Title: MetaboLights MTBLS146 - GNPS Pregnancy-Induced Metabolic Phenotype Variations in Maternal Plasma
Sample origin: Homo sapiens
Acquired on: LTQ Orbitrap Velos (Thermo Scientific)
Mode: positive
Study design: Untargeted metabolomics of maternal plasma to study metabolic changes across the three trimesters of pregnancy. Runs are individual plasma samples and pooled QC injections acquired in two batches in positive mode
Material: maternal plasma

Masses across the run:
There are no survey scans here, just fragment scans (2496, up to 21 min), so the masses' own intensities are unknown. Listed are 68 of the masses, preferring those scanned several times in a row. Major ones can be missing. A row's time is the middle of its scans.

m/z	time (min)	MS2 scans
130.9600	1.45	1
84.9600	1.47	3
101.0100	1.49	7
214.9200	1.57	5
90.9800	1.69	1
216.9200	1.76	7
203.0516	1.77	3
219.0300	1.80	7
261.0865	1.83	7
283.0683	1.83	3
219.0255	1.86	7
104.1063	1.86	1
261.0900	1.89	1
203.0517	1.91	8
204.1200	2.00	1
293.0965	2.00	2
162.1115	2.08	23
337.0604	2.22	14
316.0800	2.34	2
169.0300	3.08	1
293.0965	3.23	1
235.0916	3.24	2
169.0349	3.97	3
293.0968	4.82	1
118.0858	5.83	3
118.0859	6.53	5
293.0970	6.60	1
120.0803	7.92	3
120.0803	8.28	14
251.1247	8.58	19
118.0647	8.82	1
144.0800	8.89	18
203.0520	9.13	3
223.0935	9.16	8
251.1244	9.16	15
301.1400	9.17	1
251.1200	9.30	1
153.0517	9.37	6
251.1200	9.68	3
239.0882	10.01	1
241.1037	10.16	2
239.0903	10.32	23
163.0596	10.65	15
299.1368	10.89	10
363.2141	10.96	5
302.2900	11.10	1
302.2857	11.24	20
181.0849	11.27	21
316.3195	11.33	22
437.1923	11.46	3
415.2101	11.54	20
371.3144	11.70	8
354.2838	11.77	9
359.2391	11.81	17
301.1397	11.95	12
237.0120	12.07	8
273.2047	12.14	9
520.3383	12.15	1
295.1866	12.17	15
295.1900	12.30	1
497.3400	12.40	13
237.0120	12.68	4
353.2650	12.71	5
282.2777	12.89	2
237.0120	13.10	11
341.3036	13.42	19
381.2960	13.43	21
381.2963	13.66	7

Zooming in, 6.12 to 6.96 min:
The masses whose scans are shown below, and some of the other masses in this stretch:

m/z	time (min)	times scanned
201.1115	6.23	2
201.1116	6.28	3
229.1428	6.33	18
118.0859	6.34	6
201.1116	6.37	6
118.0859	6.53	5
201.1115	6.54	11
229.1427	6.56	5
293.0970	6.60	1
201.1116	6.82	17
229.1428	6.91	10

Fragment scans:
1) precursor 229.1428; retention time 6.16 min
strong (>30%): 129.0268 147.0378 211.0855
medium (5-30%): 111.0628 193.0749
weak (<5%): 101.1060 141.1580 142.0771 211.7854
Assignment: Tentative composition C12H21O4+. A better scan would help confirm this. Much of the strong signal is not assigned to this ion.

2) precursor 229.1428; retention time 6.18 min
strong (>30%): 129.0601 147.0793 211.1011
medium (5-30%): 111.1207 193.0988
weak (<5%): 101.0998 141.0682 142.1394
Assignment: Tentative composition C12H21O4+. A better scan would help confirm this. Much of the strong signal is not assigned to this ion.

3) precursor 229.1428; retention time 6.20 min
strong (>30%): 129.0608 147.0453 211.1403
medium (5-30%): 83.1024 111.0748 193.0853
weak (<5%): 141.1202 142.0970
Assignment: Ion formula C12H21O4+; adduct and structure open. A better scan would help confirm this. Much of the strong signal is not assigned to this ion.

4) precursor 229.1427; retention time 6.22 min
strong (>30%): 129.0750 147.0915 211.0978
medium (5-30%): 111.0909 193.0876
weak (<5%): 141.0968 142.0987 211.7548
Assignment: Tentative composition C12H21O4+. A better scan would help confirm this. Much of the strong signal is not assigned to this ion.

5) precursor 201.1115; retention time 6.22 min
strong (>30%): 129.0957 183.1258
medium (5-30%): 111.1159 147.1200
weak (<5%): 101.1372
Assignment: Tentative composition C10H17O4+. A better scan would help confirm this. Much of the strong signal is not assigned to this ion.

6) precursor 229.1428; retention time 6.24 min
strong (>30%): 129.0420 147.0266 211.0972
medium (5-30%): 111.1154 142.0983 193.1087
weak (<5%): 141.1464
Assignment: Tentative composition C12H21O4+. A better scan would help confirm this. Much of the strong signal is not assigned to this ion.

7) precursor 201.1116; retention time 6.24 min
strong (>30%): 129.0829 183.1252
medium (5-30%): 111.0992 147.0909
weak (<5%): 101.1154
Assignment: Tentative composition C10H17O4+. A better scan would help confirm this. Much of the strong signal is not assigned to this ion.

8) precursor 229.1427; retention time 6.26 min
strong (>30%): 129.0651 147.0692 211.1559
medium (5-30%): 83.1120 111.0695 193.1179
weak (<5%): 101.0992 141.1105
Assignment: Tentative composition C12H21O4+. A better scan would help confirm this. Much of the strong signal is not assigned to this ion.

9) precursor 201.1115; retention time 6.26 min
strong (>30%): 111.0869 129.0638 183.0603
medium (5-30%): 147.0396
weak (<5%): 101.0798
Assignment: Tentative composition C10H17O4+. A better scan would help confirm this. Much of the strong signal is not assigned to this ion.

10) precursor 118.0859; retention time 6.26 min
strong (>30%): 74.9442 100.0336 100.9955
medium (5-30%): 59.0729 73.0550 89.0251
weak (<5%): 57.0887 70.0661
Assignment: Tentative composition C5H12NO2+. A better scan would help confirm this. Much of the strong signal is not assigned to this ion.

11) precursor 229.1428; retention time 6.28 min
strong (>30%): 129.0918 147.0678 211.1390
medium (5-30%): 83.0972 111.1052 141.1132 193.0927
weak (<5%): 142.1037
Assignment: Ion formula C12H21O4+; adduct and structure open. A better scan would help confirm this. Much of the strong signal is not assigned to this ion.

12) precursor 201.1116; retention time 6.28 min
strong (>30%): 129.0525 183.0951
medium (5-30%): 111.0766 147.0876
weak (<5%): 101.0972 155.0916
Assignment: Tentative composition C10H17O4+. A better scan would help confirm this. Much of the strong signal is not assigned to this ion.

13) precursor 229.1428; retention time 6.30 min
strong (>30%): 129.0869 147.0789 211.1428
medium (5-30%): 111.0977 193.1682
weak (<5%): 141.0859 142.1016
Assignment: Ion C12H21O4+, likely [M+H]+ of C12H20O4; structure open. Much of the strong signal is not assigned to this ion.

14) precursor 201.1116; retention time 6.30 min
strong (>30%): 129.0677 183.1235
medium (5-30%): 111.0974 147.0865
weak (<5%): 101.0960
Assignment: Tentative composition C10H17O4+. A better scan would help confirm this. Much of the strong signal is not assigned to this ion.

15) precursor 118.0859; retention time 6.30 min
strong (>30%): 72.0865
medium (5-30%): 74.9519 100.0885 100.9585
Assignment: Tentative composition C5H12NO2+. A better scan would help confirm this. Much of the strong signal is not assigned to this ion.

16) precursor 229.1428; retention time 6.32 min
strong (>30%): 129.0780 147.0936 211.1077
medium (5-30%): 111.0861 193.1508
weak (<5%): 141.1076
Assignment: Ion formula C12H21O4+; adduct and structure open. A better scan would help confirm this. Much of the strong signal is not assigned to this ion.

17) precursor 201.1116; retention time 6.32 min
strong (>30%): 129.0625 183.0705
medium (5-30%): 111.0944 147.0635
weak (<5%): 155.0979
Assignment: Tentative composition C10H17O4+. A better scan would help confirm this. Much of the strong signal is not assigned to this ion.

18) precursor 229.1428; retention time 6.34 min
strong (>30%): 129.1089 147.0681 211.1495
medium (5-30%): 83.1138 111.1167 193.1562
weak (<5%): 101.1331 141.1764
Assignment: Ion formula C12H21O4+; adduct and structure open. A better scan would help confirm this. Much of the strong signal is not assigned to this ion.

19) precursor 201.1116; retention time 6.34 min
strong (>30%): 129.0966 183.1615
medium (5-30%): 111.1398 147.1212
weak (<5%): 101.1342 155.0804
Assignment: Tentative composition C10H17O4+. A better scan would help confirm this. Much of the strong signal is not assigned to this ion.

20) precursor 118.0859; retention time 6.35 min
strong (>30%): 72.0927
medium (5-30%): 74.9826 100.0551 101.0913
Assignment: Tentative composition C5H12NO2+.

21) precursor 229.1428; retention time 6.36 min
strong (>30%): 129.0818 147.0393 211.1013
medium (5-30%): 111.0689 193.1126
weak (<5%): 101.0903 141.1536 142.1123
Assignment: Tentative composition C12H21O4+. A better scan would help confirm this. Much of the strong signal is not assigned to this ion.

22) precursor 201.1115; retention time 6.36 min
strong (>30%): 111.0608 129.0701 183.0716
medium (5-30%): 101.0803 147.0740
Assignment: Tentative composition C10H17O4+. A better scan would help confirm this. Much of the strong signal is not assigned to this ion.

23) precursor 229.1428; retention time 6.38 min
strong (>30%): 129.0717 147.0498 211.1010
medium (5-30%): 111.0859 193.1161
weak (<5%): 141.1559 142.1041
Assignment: Ion formula C12H21O4+; adduct and structure open. A better scan would help confirm this. Much of the strong signal is not assigned to this ion.

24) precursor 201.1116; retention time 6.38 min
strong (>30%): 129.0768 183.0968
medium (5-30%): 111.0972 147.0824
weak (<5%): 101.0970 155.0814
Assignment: Tentative composition C10H17O4+. A better scan would help confirm this. Much of the strong signal is not assigned to this ion.

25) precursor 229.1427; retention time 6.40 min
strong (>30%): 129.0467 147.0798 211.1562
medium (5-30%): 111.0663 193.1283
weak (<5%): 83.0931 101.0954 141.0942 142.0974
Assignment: Tentative composition C12H21O4+. A better scan would help confirm this. Much of the strong signal is not assigned to this ion.

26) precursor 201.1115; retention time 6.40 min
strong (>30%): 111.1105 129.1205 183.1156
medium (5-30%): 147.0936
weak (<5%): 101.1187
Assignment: Tentative composition C10H17O4+. A better scan would help confirm this. Much of the strong signal is not assigned to this ion.

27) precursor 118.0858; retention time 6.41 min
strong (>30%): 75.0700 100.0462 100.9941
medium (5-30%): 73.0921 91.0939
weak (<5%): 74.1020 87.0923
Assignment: Tentative composition C5H12NO2+. A better scan would help confirm this. Much of the strong signal is not assigned to this ion.

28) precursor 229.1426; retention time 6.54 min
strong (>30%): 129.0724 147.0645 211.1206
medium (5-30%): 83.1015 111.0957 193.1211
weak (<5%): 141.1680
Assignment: Tentative composition C12H21O4+. A better scan would help confirm this. Much of the strong signal is not assigned to this ion.

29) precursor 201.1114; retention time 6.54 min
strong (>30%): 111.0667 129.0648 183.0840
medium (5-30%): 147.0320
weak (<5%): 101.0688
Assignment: Tentative composition C10H17O4+. A better scan would help confirm this. Much of the strong signal is not assigned to this ion.

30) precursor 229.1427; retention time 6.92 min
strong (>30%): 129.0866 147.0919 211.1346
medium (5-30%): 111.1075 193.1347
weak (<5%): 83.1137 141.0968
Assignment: Tentative composition C12H21O4+.
Peak assignments: 211.1346 = C12H19O3+ (loss of H2O)

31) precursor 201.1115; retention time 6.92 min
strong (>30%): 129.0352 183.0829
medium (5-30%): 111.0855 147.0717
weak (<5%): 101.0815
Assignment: Tentative composition C10H17O4+. A better scan would help confirm this. Much of the strong signal is not assigned to this ion.

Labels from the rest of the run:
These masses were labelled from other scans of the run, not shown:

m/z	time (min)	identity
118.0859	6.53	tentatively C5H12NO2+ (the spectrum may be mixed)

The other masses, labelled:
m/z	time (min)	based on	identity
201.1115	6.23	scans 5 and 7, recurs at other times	tentatively C10H17O4+ (the spectrum may be mixed) (perhaps background, or a peak's tail)
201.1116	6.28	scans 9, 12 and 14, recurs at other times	tentatively C10H17O4+ (the spectrum may be mixed) (perhaps background, or a peak's tail)
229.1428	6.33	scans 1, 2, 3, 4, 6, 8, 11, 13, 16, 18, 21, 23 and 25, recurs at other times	probably C12H20O4 [M+H]+ (the spectrum may be mixed) (perhaps background, or a peak's tail)
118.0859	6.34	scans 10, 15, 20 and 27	tentatively C5H12NO2+ (the spectrum may be mixed)
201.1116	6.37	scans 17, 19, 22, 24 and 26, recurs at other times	tentatively C10H17O4+ (the spectrum may be mixed) (perhaps background, or a peak's tail)
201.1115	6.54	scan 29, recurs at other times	tentatively C10H17O4+ (the spectrum may be mixed) (perhaps background, or a peak's tail)
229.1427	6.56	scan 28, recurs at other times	tentatively C12H21O4+ (the spectrum may be mixed) (perhaps background, or a peak's tail)
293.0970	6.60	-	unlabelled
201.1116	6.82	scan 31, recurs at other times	tentatively C10H17O4+ (the spectrum may be mixed) (perhaps background, or a peak's tail)
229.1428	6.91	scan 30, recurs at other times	tentatively C12H21O4+ (perhaps background, or a peak's tail)